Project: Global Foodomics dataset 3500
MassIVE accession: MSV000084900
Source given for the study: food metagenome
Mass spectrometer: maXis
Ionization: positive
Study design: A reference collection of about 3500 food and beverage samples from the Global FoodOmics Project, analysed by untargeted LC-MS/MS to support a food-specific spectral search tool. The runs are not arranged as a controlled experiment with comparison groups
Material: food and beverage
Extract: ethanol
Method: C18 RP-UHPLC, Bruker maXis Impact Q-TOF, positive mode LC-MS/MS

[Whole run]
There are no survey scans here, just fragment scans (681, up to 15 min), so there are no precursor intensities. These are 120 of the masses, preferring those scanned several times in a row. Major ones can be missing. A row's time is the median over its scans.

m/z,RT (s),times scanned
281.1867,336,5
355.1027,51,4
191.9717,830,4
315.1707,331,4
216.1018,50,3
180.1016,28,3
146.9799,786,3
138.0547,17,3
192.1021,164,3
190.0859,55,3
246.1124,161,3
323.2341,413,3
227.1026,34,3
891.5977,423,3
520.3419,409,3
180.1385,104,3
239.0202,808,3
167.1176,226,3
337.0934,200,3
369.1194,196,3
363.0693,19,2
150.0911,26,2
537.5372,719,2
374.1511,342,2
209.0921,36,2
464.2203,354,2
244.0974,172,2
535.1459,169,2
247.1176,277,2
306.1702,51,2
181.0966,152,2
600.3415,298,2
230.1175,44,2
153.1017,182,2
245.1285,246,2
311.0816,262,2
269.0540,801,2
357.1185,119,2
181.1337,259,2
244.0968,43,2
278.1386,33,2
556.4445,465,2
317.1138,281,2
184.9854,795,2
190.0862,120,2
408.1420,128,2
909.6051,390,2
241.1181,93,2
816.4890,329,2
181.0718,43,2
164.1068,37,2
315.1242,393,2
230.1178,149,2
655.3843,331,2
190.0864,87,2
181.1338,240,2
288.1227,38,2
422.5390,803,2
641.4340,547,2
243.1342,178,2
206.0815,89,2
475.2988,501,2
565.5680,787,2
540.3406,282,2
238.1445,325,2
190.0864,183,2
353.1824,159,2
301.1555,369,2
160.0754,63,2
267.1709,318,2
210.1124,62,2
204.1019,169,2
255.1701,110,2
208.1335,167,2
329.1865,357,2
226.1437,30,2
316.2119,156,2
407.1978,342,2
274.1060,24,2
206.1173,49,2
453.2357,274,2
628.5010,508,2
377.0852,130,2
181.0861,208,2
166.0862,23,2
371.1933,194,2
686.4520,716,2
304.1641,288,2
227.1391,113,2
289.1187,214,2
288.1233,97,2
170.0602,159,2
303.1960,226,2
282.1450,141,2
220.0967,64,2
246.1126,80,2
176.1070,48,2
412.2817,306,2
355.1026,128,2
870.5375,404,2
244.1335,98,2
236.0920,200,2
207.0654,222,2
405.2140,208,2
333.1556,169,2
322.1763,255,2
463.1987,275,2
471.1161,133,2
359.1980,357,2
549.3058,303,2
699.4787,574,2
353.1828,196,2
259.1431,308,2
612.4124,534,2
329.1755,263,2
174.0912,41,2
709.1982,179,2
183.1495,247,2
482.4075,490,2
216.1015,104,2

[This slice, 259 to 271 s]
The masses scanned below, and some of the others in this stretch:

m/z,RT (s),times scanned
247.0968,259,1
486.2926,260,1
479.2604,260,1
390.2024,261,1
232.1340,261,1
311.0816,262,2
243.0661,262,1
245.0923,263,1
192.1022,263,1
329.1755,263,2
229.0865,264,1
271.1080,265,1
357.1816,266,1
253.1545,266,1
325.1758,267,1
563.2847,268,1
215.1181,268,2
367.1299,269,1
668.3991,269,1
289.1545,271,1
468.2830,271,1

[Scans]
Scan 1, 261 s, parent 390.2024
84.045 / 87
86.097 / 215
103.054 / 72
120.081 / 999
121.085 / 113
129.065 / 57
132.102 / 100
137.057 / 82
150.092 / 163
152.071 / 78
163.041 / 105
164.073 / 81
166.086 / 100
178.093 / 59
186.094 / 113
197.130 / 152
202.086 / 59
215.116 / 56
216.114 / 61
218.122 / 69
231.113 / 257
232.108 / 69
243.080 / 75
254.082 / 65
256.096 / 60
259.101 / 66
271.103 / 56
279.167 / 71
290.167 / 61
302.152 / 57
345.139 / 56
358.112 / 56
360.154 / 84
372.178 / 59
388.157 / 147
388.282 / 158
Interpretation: Best ion formula, uncertain: C20H28N3O5+. Estimated probability 0.62.
Fragment ions:
  360.154 C18H22N3O5+
  290.167 C19H20N3+
  256.096 C15H14NO3+
  243.080 C18H11O+
  232.108 C12H14N3O2+
  231.113 C13H15N2O2+
  216.114 C12H14N3O+
  202.086 C12H12NO2+
  166.086 C9H12NO2+
  152.071 C8H10NO2+
  150.092 C9H12NO+
  132.102 C6H14NO2+
  129.065 C5H9N2O2+
  120.081 C8H10N+
  103.054 C8H7+
  86.097 C5H12N+

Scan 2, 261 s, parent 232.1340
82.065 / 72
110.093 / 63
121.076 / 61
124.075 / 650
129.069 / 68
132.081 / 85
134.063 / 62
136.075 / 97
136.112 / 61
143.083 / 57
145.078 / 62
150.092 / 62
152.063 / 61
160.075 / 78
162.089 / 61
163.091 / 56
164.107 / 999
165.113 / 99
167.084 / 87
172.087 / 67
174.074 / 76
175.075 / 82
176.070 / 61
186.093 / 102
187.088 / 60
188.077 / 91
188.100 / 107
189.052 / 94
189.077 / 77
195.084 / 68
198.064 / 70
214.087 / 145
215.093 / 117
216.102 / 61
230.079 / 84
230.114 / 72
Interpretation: Ion C14H18NO2+, likely [M+H]+ of C14H17NO2; structure open. Estimated probability 0.87.
Fragment ions:
  216.102 C13H14NO2+
  176.070 C10H10NO2+
  175.075 C11H11O2+
  164.107 C10H14NO+
  160.075 C10H10NO+
  150.092 C9H12NO+
  136.112 C9H14N+
  136.075 C8H10NO+
  132.081 C9H10N+
  129.069 C10H9+
  124.075 C7H10NO+
  82.065 C5H8N+

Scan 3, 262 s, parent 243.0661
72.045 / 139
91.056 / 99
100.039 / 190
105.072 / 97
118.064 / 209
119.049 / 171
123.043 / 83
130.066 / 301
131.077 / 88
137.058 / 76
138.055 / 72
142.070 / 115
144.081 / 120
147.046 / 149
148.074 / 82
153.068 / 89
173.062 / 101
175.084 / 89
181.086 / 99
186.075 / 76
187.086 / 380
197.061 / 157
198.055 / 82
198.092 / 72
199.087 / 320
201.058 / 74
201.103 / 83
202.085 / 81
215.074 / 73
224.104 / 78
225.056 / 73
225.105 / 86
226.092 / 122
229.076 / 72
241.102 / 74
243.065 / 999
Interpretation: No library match. Formula: undetermined. Losses from the precursor: H2O to 225.056, CH2O2 to 197.061. Low-mass fragments fit 138.055 C7H8NO2+, 100.039 C4H6NO2+, 72.045 C3H6NO+.

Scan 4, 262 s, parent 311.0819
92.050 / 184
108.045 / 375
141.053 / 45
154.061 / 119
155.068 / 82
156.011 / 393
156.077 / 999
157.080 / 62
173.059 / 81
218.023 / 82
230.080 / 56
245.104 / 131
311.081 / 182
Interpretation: Likely Sulfadimethoxine, COc1cc(NS(=O)(=O)c2ccc(N)cc2)nc(OC)n1 (C12H14N4O4S, [M+H]+). Estimated probability 0.79. Likely class: Benzene and substituted derivatives.
Ranked candidates for C12H14N4O4S [M+H]+:
  Sulfadimethoxine, COc1cc(NS(=O)(=O)c2ccc(N)cc2)nc(OC)n1 (0.79)
  sulphamoprine, COc1cc(OC)nc(NS(=O)(=O)c2ccc(N)cc2)n1 (0.09)
  Sulfadoxine, COc1ncnc(NS(=O)(=O)c2ccc(N)cc2)c1OC (0.05)
  not listed (0.07)
Fragment ions:
  311.081 C12H15N4O4S+ (precursor)
  245.104 C12H13N4O2+
  218.023 C6H8N3O4S+
  156.077 C6H10N3O2+
  156.011 C6H6NO2S+
  154.061 C6H8N3O2+
  108.045 C6H6NO+
  92.050 C6H6N+

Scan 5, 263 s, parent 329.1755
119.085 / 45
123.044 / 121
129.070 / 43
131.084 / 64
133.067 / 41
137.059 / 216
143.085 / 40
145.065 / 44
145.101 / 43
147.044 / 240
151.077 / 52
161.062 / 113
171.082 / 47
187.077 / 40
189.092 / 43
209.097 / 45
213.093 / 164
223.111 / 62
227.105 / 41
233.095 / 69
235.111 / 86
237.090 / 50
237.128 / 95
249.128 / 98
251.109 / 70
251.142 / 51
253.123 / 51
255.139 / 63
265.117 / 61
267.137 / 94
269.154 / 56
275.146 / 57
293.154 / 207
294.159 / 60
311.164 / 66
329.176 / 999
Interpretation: Composition C20H25O4+; not identified further. Estimated probability 0.99.
Fragment ions:
  329.176 C20H25O4+ (precursor)
  311.164 C20H23O3+
  293.154 C20H21O2+
  269.154 C18H21O2+
  267.137 C18H19O2+
  255.139 C17H19O2+
  253.123 C17H17O2+
  251.142 C18H19O+
  249.128 C18H17O+
  237.128 C17H17O+
  235.111 C17H15O+
  233.095 C17H13O+
  227.105 C15H15O2+
  223.111 C16H15O+
  209.097 C15H13O+
  189.092 C12H13O2+
  147.044 C9H7O2+
  145.101 C11H13+
  145.065 C10H9O+
  143.085 C11H11+
  137.059 C8H9O2+
  131.084 C10H11+
  129.070 C10H9+
  123.044 C7H7O2+
  119.085 C9H11+

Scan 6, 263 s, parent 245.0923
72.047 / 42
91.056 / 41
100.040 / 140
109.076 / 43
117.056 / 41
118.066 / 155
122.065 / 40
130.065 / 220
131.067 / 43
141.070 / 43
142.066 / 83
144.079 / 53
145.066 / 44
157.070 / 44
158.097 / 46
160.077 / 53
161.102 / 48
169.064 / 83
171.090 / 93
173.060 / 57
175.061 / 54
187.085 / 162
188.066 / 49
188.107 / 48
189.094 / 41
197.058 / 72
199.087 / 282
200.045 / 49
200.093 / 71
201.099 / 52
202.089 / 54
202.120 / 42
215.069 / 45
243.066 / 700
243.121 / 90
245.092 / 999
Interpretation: Ion C13H13N2O3+, likely [M+H]+ of C13H12N2O3; structure open.

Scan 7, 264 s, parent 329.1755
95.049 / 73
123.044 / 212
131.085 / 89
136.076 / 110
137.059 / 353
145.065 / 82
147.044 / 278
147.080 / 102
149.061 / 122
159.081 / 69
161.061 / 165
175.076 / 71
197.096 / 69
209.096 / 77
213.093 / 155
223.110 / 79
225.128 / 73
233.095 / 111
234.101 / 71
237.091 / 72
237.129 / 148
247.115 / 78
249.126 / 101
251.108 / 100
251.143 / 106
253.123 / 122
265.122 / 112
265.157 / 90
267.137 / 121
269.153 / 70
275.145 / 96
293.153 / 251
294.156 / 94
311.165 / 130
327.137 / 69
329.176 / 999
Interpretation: Ion C20H25O4+, likely [M+H]+ of C20H24O4; structure open. Estimated probability 0.81.
Fragment ions:
  311.165 C20H23O3+
  293.153 C20H21O2+
  269.153 C18H21O2+
  267.137 C18H19O2+
  265.157 C19H21O+
  265.122 C18H17O2+
  253.123 C17H17O2+
  251.143 C18H19O+
  249.126 C18H17O+
  233.095 C17H13O+
  225.128 C16H17O+
  223.110 C16H15O+
  209.096 C15H13O+
  197.096 C14H13O+
  175.076 C11H11O2+
  149.061 C9H9O2+
  147.080 C10H11O+
  147.044 C9H7O2+
  145.065 C10H9O+
  137.059 C8H9O2+
  131.085 C10H11+
  123.044 C7H7O2+
  95.049 C6H7O+

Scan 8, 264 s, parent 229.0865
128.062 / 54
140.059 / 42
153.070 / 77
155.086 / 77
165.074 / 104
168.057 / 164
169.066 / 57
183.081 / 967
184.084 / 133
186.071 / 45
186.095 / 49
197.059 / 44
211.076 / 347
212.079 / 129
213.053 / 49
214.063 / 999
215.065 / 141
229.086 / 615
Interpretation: Ion C14H13O3+, likely [M+H]+ of C14H12O3; structure open. Estimated probability 0.96.
Ranked candidates for C14H12O3 [M+H]+:
  Pannarol, Cc1cc(O)c2c(c1)oc1cc(O)cc(C)c12 (0.27)
  3,7-dimethyldibenzofuran-1,9-diol, Cc1cc(O)c2c(c1)oc1cc(C)cc(O)c12 (0.06)
  3,7-dihydroxy-1,9-dimethyldibenzofuran, Cc1cc(O)cc2oc3cc(O)cc(C)c3c12 (0.05)
  9-methylfluorene-2,7,9-triol, CC1(O)c2cc(O)ccc2-c2ccc(O)cc21 (0.05)
  not listed (0.57)
Fragment ions:
  229.086 C14H13O3+ (precursor)
  214.063 C13H10O3+•
  211.076 C14H11O2+
  197.059 C13H9O2+
  183.081 C13H11O+
  168.057 C12H8O+•
  155.086 C12H11+
  153.070 C12H9+

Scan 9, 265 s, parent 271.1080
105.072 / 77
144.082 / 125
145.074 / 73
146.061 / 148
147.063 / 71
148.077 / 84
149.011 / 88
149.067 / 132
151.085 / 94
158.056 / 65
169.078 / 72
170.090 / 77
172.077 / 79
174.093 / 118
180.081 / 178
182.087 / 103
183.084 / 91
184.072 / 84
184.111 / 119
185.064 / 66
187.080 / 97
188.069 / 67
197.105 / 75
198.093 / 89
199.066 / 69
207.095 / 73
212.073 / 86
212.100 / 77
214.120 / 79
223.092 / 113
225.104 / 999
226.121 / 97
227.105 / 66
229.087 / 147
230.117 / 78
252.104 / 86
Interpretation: Best ion formula, uncertain: C15H15N2O3+. A better scan would help confirm this.

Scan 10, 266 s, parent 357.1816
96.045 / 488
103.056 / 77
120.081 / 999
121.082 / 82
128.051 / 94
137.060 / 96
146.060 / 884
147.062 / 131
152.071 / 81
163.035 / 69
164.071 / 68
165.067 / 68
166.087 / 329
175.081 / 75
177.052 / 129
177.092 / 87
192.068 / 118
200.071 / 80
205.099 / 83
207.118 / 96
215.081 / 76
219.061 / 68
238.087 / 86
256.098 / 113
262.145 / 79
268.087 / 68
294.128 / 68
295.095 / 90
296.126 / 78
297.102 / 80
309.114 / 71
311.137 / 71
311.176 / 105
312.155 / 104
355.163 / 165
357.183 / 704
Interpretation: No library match. Formula: undetermined. Losses from the precursor: CH2O2 to 311.176. Low-mass fragments fit 152.071 C8H10NO2+, 120.081 C8H10N+, 96.045 C5H6NO+. Often a marker: 120.081 (phenylalanine immonium); isomers are possible.

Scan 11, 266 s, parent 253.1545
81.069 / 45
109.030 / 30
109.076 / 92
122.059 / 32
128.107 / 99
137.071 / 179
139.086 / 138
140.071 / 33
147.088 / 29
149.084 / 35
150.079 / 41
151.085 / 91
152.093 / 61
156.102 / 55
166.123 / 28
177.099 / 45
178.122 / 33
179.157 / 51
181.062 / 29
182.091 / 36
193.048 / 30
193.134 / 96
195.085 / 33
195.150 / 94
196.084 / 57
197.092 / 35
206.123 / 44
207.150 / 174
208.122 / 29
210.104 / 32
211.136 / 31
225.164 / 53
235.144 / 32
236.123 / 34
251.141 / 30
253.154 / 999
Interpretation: Best ion formula, uncertain: C13H21N2O3+. Estimated probability 0.59.
Fragment ions:
  253.154 C13H21N2O3+ (precursor)
  235.144 C13H19N2O2+
  208.122 C11H16N2O2+•
  207.150 C12H19N2O+
  197.092 C9H13N2O3+
  196.084 C9H12N2O3+•
  195.150 C11H19N2O+
  193.134 C11H17N2O+
  178.122 C11H16NO+
  166.123 C10H16NO+
  156.102 C8H14NO2+
  150.079 C8H10N2O+•
  149.084 C9H11NO+•
  140.071 C7H10NO2+
  139.086 C7H11N2O+
  137.071 C7H9N2O+
  128.107 C7H14NO+
  122.059 C7H8NO+
  109.076 C6H9N2+
  81.069 C6H9+

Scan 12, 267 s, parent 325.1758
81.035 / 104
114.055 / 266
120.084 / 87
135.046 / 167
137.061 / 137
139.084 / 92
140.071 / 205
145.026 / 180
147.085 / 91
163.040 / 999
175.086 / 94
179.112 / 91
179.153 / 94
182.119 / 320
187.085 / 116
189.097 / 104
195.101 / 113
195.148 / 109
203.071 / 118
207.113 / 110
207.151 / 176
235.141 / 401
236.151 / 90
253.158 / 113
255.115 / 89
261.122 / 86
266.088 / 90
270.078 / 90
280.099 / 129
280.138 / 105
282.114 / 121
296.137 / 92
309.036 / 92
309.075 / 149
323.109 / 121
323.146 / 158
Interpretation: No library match. Formula: undetermined. Low-mass fragments fit 140.071 C7H10NO2+, 114.055 C5H8NO2+.

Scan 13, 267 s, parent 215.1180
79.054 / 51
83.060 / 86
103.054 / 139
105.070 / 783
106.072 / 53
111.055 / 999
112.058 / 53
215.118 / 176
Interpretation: Ion C13H15N2O+, likely [M+H]+ of C13H14N2O; structure open. Estimated probability 0.94.
Fragment ions:
  215.118 C13H15N2O+ (precursor)
  111.055 C5H7N2O+
  105.070 C8H9+
  103.054 C8H7+
  83.060 C4H7N2+
  79.054 C6H7+

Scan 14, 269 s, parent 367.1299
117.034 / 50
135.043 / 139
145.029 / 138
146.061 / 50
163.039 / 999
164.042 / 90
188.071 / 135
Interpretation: Level 2: N-Caffeoyltryptophan | C20H18N2O5 | [M+H]+ | c1ccc2c(CC(NC(=O)C=Cc3ccc(O)c(O)c3)C(=O)O)c[nH]c2c1. (Organic acids and derivatives / Carboxylic acids and derivatives).
Fragment ions:
  188.071 C11H10NO2+
  163.039 C9H7O3+ caffeoyl acylium
  146.061 C9H8NO+
  145.029 C9H5O2+
  135.043 C8H7O2+
  117.034 C8H5O+

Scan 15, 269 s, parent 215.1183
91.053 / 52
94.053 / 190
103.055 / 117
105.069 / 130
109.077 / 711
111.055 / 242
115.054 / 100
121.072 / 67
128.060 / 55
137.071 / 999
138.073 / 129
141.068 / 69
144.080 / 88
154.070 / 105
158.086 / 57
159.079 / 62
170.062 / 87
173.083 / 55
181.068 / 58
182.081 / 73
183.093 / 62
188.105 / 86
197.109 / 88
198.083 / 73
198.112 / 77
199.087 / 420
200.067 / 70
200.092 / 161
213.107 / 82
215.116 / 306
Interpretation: Ion C13H15N2O+, likely [M+H]+ of C13H14N2O; structure open. Estimated probability 0.82.
Ranked candidates for C13H14N2O [M+H]+:
  Butrepyrazinone, Cc1nc(Cc2ccccc2)c(=O)[nH]c1C (0.14)
  not listed (0.86)
Fragment ions:
  215.116 C13H15N2O+ (precursor)
  199.087 C12H11N2O+
  144.080 C10H10N+
  137.071 C7H9N2O+
  115.054 C9H7+
  111.055 C5H7N2O+
  109.077 C6H9N2+
  105.069 C8H9+
  103.055 C8H7+
  94.053 C5H6N2+•

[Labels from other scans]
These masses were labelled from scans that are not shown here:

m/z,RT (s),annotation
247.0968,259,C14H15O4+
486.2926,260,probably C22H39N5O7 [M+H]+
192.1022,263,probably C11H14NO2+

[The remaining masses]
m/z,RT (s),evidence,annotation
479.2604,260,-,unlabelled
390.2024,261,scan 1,tentatively C20H28N3O5+
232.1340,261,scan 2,probably C14H17NO2 [M+H]+
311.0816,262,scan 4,"likely Sulfadimethoxine, C12H14N4O4S [M+H]+, often an added standard"
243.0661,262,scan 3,unlabelled
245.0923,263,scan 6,probably C13H12N2O3 [M+H]+
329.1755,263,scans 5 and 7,probably C20H24O4 [M+H]+
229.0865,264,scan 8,probably C14H12O3 [M+H]+
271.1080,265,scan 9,tentatively C15H15N2O3+
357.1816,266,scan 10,unlabelled
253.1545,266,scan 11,tentatively C13H21N2O3+
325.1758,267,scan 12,unlabelled
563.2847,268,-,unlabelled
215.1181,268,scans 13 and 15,probably C13H14N2O [M+H]+
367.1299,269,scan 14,"putatively N-Caffeoyltryptophan, C20H18N2O5 [M+H]+"
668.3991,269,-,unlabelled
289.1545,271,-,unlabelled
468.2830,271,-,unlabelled